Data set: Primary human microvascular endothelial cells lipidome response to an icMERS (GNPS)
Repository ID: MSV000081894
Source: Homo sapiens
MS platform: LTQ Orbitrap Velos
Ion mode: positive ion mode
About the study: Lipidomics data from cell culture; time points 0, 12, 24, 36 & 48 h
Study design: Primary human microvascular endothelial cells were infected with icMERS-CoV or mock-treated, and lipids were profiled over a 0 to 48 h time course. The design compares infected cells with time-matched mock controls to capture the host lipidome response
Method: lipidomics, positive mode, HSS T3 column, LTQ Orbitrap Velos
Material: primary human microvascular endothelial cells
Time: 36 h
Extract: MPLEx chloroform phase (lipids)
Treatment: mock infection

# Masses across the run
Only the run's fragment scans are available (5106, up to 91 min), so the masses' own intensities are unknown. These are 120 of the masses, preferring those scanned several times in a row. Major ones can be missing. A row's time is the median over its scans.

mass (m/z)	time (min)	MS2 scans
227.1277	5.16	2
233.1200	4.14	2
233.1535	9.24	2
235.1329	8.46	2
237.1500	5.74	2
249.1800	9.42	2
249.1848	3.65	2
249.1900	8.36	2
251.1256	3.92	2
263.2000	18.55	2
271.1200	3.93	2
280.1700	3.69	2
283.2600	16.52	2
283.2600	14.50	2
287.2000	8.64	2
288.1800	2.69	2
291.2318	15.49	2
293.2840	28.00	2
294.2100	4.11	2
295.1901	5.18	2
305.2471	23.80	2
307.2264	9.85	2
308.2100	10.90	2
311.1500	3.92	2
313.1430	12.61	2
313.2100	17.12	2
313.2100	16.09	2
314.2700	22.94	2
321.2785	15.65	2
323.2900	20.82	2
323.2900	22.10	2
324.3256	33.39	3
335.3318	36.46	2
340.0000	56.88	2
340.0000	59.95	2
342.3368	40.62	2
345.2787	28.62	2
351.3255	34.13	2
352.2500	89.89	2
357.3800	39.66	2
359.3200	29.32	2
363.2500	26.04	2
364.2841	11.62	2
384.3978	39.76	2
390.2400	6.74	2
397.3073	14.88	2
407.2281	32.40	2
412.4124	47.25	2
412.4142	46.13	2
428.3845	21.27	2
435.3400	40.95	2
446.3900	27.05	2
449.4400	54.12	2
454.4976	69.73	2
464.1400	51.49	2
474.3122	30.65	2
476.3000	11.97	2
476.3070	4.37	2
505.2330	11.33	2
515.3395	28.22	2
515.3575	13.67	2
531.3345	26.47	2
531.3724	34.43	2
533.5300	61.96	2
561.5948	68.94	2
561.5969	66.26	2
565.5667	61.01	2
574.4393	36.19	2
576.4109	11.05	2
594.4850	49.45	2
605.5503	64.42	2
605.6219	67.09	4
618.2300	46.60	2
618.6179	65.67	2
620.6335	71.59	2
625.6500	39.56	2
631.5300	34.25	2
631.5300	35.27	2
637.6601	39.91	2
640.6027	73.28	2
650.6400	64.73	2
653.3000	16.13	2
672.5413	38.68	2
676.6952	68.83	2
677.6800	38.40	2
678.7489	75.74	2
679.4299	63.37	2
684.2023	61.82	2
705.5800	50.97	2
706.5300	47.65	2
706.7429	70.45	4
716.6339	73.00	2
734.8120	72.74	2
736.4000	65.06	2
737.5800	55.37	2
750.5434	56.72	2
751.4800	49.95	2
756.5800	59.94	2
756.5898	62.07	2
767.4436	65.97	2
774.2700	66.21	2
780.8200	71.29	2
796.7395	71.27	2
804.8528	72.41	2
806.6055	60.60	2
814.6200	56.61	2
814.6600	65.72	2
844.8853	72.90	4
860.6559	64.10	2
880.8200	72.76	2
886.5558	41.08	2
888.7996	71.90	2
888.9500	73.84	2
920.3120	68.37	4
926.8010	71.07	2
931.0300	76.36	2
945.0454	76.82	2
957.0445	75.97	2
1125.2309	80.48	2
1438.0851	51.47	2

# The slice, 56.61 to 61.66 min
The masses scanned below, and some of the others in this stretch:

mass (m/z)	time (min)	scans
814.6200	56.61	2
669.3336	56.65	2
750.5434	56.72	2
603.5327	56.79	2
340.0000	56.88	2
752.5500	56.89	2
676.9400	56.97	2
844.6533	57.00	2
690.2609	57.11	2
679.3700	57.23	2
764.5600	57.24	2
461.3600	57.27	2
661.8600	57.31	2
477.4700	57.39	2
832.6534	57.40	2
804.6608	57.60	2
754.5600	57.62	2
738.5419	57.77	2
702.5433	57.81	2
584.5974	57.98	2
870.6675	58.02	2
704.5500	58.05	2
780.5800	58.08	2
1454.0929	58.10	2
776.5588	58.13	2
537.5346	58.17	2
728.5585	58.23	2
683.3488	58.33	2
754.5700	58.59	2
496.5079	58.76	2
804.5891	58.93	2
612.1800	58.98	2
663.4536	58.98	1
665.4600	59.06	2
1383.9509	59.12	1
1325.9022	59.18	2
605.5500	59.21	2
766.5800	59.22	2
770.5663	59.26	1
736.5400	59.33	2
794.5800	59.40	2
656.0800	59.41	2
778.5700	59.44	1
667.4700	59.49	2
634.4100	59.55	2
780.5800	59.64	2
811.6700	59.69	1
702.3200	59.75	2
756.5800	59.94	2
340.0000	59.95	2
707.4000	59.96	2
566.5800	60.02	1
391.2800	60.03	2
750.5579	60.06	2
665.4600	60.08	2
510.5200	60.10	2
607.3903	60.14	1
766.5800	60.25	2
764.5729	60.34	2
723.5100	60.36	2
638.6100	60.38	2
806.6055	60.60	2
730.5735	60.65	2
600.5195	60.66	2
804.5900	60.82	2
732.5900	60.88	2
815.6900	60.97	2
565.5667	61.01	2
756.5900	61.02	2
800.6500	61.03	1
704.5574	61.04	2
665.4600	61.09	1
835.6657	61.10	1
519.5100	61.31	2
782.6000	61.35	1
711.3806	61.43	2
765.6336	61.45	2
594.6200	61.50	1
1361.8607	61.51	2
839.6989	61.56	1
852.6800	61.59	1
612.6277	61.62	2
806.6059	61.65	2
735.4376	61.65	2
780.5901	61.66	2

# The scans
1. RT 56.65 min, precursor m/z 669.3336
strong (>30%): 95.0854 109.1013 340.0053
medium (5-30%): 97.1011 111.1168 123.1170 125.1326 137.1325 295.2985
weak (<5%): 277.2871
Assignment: Fragments with one fitting formula: 137.1325 C10H17+, 125.1326 C9H17+, 123.1170 C9H15+, 111.1168 C8H15+, 109.1013 C8H13+, 97.1011 C7H13+, 95.0854 C7H11+.

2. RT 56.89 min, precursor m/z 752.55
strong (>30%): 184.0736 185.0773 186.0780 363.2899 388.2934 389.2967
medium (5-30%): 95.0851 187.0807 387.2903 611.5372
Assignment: Fragments with one fitting formula: 95.0851 C7H11+.

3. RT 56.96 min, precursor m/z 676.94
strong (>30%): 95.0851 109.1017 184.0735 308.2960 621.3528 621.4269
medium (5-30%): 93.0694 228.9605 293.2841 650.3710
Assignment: Fragments with one fitting formula: 109.1017 C8H13+, 95.0851 C7H11+, 93.0694 C7H9+.

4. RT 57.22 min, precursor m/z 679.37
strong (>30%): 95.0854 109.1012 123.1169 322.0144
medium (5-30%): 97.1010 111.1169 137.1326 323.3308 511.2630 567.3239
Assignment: Fragments with one fitting formula: 137.1326 C10H17+, 123.1169 C9H15+, 111.1169 C8H15+, 109.1012 C8H13+, 97.1010 C7H13+, 95.0854 C7H11+.

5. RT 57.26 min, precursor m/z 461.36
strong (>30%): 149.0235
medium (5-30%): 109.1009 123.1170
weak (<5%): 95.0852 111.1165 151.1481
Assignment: Fragments with one fitting formula: 123.1170 C9H15+, 109.1009 C8H13+.

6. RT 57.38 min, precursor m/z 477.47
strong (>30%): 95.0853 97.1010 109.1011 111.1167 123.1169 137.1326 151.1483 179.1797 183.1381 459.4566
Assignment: Fragments with one fitting formula: 151.1483 C11H19+, 137.1326 C10H17+, 123.1169 C9H15+, 111.1167 C8H15+, 109.1011 C8H13+, 97.1010 C7H13+, 95.0853 C7H11+.

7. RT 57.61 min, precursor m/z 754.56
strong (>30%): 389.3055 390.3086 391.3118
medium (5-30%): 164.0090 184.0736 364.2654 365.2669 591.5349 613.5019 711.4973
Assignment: Not annotated.

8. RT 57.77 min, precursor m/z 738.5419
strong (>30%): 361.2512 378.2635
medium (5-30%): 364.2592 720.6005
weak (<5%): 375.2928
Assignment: No annotation.

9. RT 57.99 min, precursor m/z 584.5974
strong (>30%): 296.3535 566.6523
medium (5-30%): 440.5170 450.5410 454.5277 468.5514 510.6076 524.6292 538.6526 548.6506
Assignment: Reads as inorganic or metal-containing ion.

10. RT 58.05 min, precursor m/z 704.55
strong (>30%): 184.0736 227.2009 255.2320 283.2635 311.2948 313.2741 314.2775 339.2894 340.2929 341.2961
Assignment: Ion formula probably C39H77NO7P+. The selected precursor is its M+2 isotope peak.

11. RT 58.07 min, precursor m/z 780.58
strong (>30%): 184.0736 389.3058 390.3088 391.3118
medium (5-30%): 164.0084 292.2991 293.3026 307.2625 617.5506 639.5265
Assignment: No annotation.

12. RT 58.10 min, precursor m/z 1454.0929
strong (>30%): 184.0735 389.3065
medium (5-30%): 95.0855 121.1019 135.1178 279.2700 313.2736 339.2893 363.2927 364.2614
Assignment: Fragments with one fitting formula: 135.1178 C10H15+, 121.1019 C9H13+, 95.0855 C7H11+.

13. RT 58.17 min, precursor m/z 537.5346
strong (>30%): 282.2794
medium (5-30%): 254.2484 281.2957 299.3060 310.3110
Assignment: Not annotated.

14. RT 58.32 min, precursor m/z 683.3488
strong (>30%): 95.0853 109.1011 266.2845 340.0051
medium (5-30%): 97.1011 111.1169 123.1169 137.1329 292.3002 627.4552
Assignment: Fragments with one fitting formula: 137.1329 C10H17+, 123.1169 C9H15+, 111.1169 C8H15+, 109.1011 C8H13+, 97.1011 C7H13+, 95.0853 C7H11+.

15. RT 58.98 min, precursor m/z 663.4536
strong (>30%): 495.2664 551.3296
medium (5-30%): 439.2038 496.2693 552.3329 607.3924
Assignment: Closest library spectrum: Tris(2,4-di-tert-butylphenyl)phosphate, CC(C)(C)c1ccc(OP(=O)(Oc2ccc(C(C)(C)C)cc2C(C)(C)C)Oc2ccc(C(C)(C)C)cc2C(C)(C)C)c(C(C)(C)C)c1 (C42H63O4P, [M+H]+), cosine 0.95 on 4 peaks; too weak to name it.

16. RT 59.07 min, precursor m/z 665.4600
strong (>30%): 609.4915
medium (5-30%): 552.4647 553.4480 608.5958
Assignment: Ion formula probably C42H64O4P+. The selected precursor is its M+2 isotope peak.

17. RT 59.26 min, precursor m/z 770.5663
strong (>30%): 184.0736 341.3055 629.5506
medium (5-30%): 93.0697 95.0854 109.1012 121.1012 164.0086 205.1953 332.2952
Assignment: Fragments with one fitting formula: 121.1012 C9H13+, 109.1012 C8H13+, 95.0854 C7H11+, 93.0697 C7H9+.

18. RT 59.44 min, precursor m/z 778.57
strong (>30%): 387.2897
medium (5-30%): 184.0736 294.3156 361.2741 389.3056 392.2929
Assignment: Lipid PE O-40:6 (C45H80NO7P, [M+H]+), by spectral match.
Fragment ions:
- 389.3056 = C25H41O3+
- 387.2897 = C25H39O3+
- 361.2741 = C23H37O3+
- 294.3156 = C20H40N+
- 184.0736 = C5H15NO4P+

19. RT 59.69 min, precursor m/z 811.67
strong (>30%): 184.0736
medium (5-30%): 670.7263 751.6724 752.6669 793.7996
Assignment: Level 3: SM 42:3;O2 | C47H91N2O6P | [M+H]+.
Fragment ions:
- 752.6669 = C46H91NO4P+ loss of CHNO2
- 184.0736 = C5H15NO4P+

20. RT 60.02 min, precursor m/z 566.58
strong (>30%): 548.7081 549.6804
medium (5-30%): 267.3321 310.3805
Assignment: Reads as inorganic or metal-containing ion.

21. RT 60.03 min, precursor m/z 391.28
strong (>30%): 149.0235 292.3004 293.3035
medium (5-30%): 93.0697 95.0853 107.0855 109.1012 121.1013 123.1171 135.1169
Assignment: Fragments with one fitting formula: 135.1169 C10H15+, 123.1171 C9H15+, 121.1013 C9H13+, 109.1012 C8H13+, 107.0855 C8H11+, 95.0853 C7H11+, 93.0697 C7H9+.

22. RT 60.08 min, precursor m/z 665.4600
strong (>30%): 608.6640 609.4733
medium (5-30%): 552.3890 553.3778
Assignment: The ion is C42H64O4P+. The selected precursor is its M+2 isotope peak.

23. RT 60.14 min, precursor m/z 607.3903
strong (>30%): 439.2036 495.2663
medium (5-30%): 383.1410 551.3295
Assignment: Unknown.

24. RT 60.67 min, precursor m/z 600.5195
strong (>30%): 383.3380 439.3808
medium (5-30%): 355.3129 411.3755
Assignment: No confident match or formula.

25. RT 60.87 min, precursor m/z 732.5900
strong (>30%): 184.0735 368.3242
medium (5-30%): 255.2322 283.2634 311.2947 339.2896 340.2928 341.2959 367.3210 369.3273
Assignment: Level 3: PC O-33:1 | C41H82NO7P | [M+H]+.
Fragment ions:
- 367.3210 = C23H43O3+
- 339.2896 = C21H39O3+
- 311.2947 = C20H39O2+
- 283.2634 = C18H35O2+
- 255.2322 = C16H31O2+
- 184.0735 = C5H15NO4P+

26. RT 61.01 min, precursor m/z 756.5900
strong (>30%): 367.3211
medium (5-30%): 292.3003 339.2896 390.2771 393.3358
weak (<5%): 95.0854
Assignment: Level 3: C43H82NO7P | [M+H]+ | PE O-38:3 or isomer. Compound class: ether phosphatidylethanolamine.
Fragment ions:
- 393.3358 = C25H45O3+
- 367.3211 = C23H43O3+
- 339.2896 = C21H39O3+
- 292.3003 = C20H38N+
- 95.0854 = C7H11+

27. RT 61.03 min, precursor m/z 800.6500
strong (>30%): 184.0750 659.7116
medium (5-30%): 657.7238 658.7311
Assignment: Lipid: PC O-38:2 (C46H90NO7P, [M+H]+).
Fragment ions:
- 184.0750 = C12H10NO+

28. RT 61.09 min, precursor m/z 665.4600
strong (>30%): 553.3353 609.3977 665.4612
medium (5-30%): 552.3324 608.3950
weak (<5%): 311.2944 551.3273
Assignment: Ion formula probably C42H64O4P+. The selected precursor is its M+2 isotope peak.

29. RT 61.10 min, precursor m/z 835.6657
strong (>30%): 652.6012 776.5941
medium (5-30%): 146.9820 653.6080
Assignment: C47H93N2O6P, [M+Na]+: SM 42:2;O2 or an isomer (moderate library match).
Fragment ions:
- 776.5941 = C44H84NNaO6P+ loss of C3H9N

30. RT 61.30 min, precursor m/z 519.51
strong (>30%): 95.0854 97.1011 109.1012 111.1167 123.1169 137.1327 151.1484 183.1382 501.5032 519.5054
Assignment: Fragments with one fitting formula: 151.1484 C11H19+, 137.1327 C10H17+, 123.1169 C9H15+, 111.1167 C8H15+, 109.1012 C8H13+, 97.1011 C7H13+, 95.0854 C7H11+.

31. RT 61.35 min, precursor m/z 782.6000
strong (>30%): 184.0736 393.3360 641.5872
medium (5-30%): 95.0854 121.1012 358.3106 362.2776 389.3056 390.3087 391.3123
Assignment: Fragments with one fitting formula: 121.1012 C9H13+, 95.0854 C7H11+.

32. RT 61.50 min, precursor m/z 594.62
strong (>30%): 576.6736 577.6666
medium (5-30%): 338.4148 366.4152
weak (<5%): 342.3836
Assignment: Reads as inorganic or metal-containing ion.

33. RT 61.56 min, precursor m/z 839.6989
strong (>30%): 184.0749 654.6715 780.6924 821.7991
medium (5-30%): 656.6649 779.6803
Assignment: sphingomyelin; SM 44:3;O2; C49H95N2O6P; [M+H]+. Sum composition; the individual chains are not resolved.
Fragment ions:
- 779.6803 = C47H92N2O4P+ loss of C2H4O2
- 184.0749 = C12H10NO+

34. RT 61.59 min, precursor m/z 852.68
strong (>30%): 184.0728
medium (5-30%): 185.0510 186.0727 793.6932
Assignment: Lipid: PC O-42:4 (C50H94NO7P, [M+H]+).
Fragment ions:
- 184.0728 = C5H15NO4P+

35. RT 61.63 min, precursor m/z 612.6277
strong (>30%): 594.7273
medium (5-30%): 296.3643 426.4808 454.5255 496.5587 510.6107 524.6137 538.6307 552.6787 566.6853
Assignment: Reads as inorganic or metal-containing ion.

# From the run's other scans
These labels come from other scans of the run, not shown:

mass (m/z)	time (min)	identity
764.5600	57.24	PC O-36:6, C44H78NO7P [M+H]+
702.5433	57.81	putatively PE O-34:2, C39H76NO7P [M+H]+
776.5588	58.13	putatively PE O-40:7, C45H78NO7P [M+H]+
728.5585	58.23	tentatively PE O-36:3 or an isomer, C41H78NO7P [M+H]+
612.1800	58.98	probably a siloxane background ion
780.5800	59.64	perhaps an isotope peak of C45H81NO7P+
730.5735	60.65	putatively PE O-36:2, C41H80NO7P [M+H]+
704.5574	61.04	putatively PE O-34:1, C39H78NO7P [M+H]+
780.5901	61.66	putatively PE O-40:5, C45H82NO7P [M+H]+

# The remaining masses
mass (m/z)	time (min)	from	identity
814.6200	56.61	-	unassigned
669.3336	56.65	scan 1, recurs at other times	unassigned (perhaps background, or a peak's tail)
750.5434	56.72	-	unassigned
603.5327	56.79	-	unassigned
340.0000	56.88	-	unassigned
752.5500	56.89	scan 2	unassigned
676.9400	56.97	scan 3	unassigned
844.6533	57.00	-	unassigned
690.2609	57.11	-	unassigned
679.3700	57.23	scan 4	unassigned
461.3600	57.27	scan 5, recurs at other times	unassigned (perhaps background, or a peak's tail)
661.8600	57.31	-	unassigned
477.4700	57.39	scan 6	unassigned
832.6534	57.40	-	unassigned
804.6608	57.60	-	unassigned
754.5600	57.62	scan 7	unassigned
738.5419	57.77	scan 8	unassigned
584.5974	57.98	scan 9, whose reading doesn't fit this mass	unassigned
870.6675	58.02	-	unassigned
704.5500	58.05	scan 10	perhaps an isotope peak of C39H77NO7P+
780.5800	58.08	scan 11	unassigned
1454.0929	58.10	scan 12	unassigned
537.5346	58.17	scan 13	unassigned
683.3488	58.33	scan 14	unassigned
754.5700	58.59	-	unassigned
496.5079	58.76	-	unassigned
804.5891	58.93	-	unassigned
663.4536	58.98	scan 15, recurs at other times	unassigned (perhaps background, or a peak's tail)
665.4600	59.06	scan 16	perhaps an isotope peak of C42H64O4P+
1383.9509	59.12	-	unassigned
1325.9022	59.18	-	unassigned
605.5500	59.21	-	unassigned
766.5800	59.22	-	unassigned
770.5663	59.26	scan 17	unassigned
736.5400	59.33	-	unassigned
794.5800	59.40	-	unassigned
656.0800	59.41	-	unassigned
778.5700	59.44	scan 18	putatively PE O-40:6, C45H80NO7P [M+H]+
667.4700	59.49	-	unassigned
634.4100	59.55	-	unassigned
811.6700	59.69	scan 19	SM 42:3;O2, C47H91N2O6P [M+H]+
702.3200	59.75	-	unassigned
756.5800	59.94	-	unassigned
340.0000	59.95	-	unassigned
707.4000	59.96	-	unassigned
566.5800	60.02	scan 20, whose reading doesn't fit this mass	unassigned
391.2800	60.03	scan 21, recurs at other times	unassigned (perhaps background, or a peak's tail)
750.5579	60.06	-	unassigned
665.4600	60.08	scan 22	perhaps an isotope peak of C42H64O4P+
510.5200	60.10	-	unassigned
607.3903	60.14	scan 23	unassigned
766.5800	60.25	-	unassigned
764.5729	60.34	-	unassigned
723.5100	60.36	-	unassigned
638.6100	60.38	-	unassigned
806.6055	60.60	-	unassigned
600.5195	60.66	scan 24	unassigned
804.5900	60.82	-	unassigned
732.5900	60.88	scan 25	PC O-33:1, C41H82NO7P [M+H]+
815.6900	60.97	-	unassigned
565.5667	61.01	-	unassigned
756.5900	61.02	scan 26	tentatively PE O-38:3 or an isomer, C43H82NO7P [M+H]+
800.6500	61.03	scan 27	PC O-38:2, C46H90NO7P [M+H]+
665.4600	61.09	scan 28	perhaps an isotope peak of C42H64O4P+
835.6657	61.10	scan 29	tentatively SM 42:2;O2 or an isomer, C47H93N2O6P [M+Na]+
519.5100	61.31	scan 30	unassigned
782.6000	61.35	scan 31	unassigned
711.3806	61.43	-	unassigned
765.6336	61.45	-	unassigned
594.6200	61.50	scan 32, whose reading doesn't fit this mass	unassigned
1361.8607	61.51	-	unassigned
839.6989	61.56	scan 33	SM 44:3;O2, C49H95N2O6P [M+H]+
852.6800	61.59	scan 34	PC O-42:4, C50H94NO7P [M+H]+
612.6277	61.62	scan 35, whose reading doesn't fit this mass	unassigned
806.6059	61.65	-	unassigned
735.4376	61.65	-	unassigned